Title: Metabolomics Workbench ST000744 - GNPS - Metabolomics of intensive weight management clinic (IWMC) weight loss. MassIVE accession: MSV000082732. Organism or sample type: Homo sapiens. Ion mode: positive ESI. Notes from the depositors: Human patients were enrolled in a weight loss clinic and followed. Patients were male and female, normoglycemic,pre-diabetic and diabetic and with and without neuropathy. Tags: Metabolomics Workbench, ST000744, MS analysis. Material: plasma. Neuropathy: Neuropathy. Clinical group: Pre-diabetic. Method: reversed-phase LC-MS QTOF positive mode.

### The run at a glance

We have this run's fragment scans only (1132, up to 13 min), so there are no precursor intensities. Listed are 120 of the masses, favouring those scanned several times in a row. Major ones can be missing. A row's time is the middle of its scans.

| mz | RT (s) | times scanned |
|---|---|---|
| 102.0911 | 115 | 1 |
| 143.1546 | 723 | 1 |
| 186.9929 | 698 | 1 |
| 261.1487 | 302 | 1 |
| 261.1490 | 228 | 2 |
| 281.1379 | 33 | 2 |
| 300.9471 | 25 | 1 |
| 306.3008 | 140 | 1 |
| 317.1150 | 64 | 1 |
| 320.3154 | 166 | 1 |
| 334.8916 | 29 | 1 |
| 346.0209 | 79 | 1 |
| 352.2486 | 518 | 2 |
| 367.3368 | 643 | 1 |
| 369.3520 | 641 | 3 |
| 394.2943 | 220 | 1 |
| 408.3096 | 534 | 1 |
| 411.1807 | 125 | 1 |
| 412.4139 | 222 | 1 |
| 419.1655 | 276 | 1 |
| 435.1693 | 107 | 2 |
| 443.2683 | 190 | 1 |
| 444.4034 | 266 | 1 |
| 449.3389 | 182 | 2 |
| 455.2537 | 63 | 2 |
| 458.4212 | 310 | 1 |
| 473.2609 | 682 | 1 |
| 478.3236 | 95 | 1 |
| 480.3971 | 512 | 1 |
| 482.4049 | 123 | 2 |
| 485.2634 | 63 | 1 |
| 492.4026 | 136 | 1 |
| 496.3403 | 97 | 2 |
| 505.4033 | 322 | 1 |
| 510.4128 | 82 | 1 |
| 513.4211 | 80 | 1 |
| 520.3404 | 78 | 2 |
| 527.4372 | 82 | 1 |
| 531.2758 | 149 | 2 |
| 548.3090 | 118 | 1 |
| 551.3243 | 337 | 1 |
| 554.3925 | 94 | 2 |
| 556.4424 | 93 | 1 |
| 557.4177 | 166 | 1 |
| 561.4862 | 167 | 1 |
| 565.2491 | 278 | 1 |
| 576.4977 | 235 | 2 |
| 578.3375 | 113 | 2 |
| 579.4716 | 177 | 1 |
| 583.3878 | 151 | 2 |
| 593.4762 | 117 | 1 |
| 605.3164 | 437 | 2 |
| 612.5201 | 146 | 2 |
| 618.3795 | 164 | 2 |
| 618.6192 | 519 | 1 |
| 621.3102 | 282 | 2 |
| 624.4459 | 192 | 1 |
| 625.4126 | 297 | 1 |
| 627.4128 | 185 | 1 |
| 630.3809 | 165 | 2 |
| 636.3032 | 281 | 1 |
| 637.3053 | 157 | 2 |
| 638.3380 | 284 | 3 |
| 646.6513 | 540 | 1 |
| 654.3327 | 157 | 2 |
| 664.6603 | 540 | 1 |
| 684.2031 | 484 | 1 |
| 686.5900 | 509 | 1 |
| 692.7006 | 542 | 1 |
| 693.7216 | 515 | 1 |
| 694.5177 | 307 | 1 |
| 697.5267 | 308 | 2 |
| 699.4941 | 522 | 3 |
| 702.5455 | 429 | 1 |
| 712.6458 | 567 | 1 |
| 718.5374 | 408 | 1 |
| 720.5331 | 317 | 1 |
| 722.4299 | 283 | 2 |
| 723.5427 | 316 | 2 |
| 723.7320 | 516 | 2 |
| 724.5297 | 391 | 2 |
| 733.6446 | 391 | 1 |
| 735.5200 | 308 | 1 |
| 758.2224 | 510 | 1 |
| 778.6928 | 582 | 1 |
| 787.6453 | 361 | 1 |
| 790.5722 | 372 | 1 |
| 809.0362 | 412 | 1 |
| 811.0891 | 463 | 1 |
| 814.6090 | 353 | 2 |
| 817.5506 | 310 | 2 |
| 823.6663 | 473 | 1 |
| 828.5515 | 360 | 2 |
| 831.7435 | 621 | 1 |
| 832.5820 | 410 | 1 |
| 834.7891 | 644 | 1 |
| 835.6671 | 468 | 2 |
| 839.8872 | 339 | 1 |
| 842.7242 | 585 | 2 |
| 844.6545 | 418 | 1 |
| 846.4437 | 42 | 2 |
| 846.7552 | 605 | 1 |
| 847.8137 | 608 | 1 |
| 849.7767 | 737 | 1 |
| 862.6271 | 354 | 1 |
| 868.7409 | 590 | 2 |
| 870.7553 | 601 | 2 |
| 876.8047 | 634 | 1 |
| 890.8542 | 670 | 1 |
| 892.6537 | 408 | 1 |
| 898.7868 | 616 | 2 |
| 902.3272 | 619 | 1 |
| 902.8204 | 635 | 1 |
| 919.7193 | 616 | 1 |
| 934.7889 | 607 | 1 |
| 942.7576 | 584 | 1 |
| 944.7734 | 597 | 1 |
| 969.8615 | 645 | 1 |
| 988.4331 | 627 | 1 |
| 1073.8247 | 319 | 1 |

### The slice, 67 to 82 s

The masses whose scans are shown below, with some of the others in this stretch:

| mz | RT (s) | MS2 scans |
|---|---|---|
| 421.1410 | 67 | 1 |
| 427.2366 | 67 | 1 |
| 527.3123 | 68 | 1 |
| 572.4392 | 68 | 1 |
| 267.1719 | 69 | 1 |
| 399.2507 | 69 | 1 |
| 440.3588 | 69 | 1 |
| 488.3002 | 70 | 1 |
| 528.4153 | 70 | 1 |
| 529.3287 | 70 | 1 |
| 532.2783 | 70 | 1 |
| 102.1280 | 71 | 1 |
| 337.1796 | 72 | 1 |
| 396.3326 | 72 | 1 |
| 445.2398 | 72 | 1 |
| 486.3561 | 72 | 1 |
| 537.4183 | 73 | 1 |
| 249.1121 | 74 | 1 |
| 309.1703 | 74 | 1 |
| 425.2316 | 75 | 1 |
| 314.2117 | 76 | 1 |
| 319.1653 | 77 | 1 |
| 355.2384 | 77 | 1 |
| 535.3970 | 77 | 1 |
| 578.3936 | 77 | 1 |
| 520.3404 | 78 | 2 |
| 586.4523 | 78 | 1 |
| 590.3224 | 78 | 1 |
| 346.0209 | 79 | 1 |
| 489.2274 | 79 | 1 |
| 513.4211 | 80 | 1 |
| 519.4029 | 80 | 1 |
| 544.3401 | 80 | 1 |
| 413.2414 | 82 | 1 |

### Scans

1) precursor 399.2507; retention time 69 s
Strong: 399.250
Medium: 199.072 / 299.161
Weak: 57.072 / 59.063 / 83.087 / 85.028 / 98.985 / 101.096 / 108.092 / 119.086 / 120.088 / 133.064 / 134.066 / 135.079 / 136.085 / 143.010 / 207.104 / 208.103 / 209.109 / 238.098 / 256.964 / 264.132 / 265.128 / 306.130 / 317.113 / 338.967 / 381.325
[M+H]+ of C18H39O7P; best candidate, uncertain: Tri(butoxyethyl)phosphate, CCCCOCCOP(=O)(OCCOCCCC)OCCOCCCC. Confidence 0.58. Likely class: Organic phosphoric acids and derivatives.
Peak assignments:
- 85.028 = C4H5O2+
- 98.985 = H4O4P+
- 101.096 = C6H13O+
- 119.086 = C9H11+
- 133.064 = C9H9O+
- 135.079 = C9H11O+
- 143.010 = C2H8O5P+
- 199.072 = C6H16O5P+
- 299.161 = C12H28O6P+
- 399.250 = C18H40O7P+ (precursor)
Ranked candidates for C18H39O7P [M+H]+:
- Tri(butoxyethyl)phosphate, CCCCOCCOP(=O)(OCCOCCCC)OCCOCCCC (0.69)
- tris[1-(2-methylpropoxy)ethyl] phosphate, CC(C)COC(C)OP(=O)(OC(C)OCC(C)C)OC(C)OCC(C)C (0.07)
- something else (0.24)

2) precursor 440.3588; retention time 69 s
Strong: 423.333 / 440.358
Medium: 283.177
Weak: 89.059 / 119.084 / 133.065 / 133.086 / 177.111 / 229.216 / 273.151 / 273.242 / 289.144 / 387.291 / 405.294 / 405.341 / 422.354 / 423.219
[M+NH4]+ of C22H46O7; a weak lead is CCCCCCCCCCOCCOCCOCCOCCOCCOCCO or something close to it. Confidence 0.57. Likely class: Organooxygen compounds.
Peak assignments:
- 89.059 = C4H9O2+
- 133.065 = C9H9O+
- 133.086 = C6H13O3+
- 177.111 = C8H17O4+
- 229.216 = C14H29O2+
- 423.333 = C22H47O7+ (loss of NH3)
- 440.358 = C22H50NO7+ (precursor)

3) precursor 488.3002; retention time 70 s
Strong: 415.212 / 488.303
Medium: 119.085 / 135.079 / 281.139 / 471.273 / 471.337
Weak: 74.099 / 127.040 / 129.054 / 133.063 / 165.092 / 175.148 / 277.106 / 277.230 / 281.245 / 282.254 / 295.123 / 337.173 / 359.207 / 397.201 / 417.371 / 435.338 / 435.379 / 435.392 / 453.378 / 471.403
Mass differences fit NH3 to 471.273. Ranked ion formulas (unconfirmed): C28H42NO6+, score 0.63. Top candidate: [M+NH4]+ of C28H38O6. If C28H42NO6+: fragment formulas: 471.273 C28H39O6+, 415.212 C24H31O6+, 281.245 C18H33O2+, 281.139 C15H21O5+, 277.106 C15H17O5+, 175.148 C13H19+, 135.079 C9H11O+, 133.063 C9H9O+, 119.085 C9H11+. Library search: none.

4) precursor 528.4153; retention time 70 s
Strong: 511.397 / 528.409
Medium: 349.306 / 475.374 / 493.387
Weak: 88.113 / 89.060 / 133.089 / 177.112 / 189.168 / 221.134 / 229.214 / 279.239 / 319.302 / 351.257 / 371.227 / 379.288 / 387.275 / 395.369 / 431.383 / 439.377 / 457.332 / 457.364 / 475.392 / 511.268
Tentative composition C26H58NO9+. A better scan would help confirm this.

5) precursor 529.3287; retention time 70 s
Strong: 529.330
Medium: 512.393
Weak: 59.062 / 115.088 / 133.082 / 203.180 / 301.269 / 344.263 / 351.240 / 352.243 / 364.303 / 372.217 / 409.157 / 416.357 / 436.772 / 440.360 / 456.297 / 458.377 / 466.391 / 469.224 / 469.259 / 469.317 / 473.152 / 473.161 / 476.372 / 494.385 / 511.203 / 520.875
Tentative composition C30H50KO5+. This ion alone may not settle the call.

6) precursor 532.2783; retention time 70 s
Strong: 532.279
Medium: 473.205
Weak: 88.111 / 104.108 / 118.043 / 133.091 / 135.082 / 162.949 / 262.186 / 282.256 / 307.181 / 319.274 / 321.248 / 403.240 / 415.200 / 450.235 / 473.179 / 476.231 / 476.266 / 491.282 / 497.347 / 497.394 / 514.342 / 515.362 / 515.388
Mass differences fit C3H9N to 473.205. Low-mass fragments fit 104.108 C5H14NO+. Commonly read as 104.108 (choline), though other structures fit. No formula scored well. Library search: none.

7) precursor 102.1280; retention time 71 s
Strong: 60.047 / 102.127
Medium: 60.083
Tentative composition C6H16N+.

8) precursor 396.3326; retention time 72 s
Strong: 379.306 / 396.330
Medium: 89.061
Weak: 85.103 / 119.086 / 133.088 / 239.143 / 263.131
Ion C20H46NO6+, likely [M+NH4]+ of C20H42O6; structure open. Confidence 0.95. Likely class: Organooxygen compounds.
Peak assignments:
- 119.086 = C9H11+
- 379.306 = C20H43O6+ (loss of NH3)
- 396.330 = C20H46NO6+ (precursor)
Ranked candidates for C20H42O6 [M+NH4]+:
- 2-[2-[2-[2-(2-decoxyethoxy)ethoxy]ethoxy]ethoxy]ethanol, CCCCCCCCCCOCCOCCOCCOCCOCCO (0.35)
- CC(C)CCCCCCCOCCOCCOCCOCCOCCO (0.11)
- CCCCCCC(C)CCOCCOCCOCCOCCOCCO (0.05)
- CCCCC(C)CCCCOCCOCCOCCOCCOCCO (0.05)
- CCCCCCCC(C)COCCOCCOCCOCCOCCO (0.05)
- something else (0.39)

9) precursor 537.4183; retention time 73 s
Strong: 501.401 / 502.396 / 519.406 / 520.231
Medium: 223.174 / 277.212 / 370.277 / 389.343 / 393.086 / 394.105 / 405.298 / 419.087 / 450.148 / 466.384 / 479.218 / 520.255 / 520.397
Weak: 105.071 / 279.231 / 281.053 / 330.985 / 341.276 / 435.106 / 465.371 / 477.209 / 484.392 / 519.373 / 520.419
Mass differences fit H2O to 519.406. Low-mass fragments fit 105.071 C8H9+. No formula scored well. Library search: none.

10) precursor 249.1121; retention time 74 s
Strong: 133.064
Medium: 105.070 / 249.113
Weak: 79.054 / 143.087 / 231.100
Composition C14H17O4+; not identified further. Confidence 1.00.
Peak assignments:
- 105.070 = C8H9+
- 133.064 = C9H9O+
- 231.100 = C14H15O3+ (loss of H2O)
- 249.113 = C14H17O4+ (precursor)

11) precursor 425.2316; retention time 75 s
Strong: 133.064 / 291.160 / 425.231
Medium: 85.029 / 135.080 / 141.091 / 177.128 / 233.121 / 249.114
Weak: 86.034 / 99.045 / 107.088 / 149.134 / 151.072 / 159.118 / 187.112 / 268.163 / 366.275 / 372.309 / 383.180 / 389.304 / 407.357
Low-mass fragments fit 141.091 C8H13O2+, 85.029 C4H5O2+. No formula scored well. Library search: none.

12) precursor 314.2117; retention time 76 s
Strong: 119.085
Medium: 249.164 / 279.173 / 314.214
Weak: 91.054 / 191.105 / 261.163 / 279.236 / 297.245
Ion C20H28NO2+, likely [M+NH4]+ of C20H24O2; structure open. Confidence 0.79.
Peak assignments:
- 91.054 = C7H7+
- 119.085 = C9H11+
- 249.164 = C19H21+
- 261.163 = C20H21+ (loss of 2 H2O + NH3)
- 279.173 = C20H23O+ (loss of H2O + NH3)
- 314.214 = C20H28NO2+ (precursor)

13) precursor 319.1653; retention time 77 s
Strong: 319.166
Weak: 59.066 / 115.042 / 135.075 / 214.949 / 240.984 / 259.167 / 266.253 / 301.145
Elutes with scan 12, and the two masses fit one molecule, C20H24O2, as [M+NH4]+ there and [M+Na]+ here. That would make the ion C20H24NaO2+.

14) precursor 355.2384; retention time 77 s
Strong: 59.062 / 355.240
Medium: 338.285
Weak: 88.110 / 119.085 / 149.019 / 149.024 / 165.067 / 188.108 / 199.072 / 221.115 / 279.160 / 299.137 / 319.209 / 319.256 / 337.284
Composition C22H31N2O2+; not identified further. This ion alone may not settle the call.

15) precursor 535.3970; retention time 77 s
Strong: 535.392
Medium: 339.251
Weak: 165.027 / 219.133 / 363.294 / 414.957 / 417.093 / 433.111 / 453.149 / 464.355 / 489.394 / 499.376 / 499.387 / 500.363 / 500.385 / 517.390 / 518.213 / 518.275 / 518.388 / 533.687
Tentative composition C30H56NaO6+. This ion alone may not settle the call. Confidence 0.72.

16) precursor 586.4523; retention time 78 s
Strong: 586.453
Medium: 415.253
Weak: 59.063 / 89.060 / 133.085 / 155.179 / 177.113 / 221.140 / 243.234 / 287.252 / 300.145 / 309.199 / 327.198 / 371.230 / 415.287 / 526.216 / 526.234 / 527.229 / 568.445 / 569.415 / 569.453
Ion C29H64NO10+, likely [M+NH4]+ of C29H60O10; structure open. Confidence 0.93. Likely class: Organooxygen compounds.
Peak assignments:
- 89.060 = C4H9O2+
- 133.085 = C6H13O3+
- 155.179 = C11H23+
- 177.113 = C8H17O4+
- 371.230 = C16H35O9+
- 415.253 = C18H39O10+
- 568.445 = C29H62NO9+ (loss of H2O)
- 586.453 = C29H64NO10+ (precursor)
Ranked candidates for C29H60O10 [M+NH4]+:
- CCCCCCCCCCCOCCOCCOCCOCCOCCOCCOCCOCCOCCO (0.24)
- CCCCCCCCCC(C)OCCOCCOCCOCCOCCOCCOCCOCCOCCO (in silico) (0.05)
- something else (0.71)

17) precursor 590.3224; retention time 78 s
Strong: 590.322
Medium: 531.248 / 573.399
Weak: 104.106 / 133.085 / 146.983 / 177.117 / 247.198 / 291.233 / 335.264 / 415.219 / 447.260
Likely the lipid LPC 22:6 (C30H50NO7P, [M+Na]+). Confidence 0.72.
Peak assignments:
- 104.106 = C5H14NO+
- 146.983 = C2H5NaO4P+
- 291.233 = C19H31O2+
- 415.219 = C19H37NaO6P+
- 531.248 = C27H41NaO7P+ (loss of C3H9N)
- 590.322 = C30H50NNaO7P+ (precursor)

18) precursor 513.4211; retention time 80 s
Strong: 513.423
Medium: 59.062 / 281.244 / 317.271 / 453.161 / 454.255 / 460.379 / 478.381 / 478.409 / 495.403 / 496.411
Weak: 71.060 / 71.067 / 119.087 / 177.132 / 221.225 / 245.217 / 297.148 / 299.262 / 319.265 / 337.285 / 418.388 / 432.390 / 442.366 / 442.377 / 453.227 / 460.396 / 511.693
Mass differences fit H2O + NH3 to 478.381. Low-mass fragments fit 119.087 C9H11+, 71.060 C3H7N2+. No formula scored well. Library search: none.

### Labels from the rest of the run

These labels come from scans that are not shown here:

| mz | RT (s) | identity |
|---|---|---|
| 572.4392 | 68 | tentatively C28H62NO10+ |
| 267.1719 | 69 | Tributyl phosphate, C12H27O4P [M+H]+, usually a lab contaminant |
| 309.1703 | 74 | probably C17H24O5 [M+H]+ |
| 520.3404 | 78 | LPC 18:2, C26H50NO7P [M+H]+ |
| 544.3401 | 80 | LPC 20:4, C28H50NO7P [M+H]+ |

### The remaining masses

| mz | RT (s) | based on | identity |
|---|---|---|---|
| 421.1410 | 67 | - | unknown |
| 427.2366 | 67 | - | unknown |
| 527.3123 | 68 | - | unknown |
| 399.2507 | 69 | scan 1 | tentatively Tri(butoxyethyl)phosphate, C18H39O7P [M+H]+, usually a lab contaminant |
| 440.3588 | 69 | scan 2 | tentatively CCCCCCCCCCOCCOCCOCCOCCOCCOCCO or an isomer, C22H46O7 [M+NH4]+, usually a lab contaminant |
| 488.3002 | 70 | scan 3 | unknown |
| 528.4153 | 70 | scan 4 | tentatively C26H58NO9+ |
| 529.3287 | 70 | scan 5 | tentatively C30H50KO5+ |
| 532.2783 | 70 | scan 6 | unknown |
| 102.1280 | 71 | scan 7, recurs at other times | tentatively C6H16N+ (perhaps background, or a peak's tail) |
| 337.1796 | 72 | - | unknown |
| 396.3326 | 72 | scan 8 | probably C20H42O6 [M+NH4]+ |
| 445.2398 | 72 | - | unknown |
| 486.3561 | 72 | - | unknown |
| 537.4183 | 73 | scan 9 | unknown |
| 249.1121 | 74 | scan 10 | C14H17O4+ |
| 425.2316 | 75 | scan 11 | unknown |
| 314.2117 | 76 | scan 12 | probably C20H24O2 [M+NH4]+ |
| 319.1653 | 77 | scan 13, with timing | probably [M+Na]+ of the molecule that gives 314.2117 (C20H24O2) |
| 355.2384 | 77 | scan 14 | probably C22H31N2O2+ |
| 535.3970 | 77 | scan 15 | tentatively C30H56NaO6+ |
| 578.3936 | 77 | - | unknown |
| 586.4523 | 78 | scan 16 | probably C29H60O10 [M+NH4]+ |
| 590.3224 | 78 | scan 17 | likely LPC 22:6, C30H50NO7P [M+Na]+ |
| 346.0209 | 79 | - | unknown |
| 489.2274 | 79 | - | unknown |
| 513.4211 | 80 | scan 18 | unknown |
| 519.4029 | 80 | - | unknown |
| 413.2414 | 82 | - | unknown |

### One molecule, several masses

- At 76 s, 2 masses probably come from one molecule, C20H24O2: 314.2117 [M+NH4]+ and 319.1653 [M+Na]+.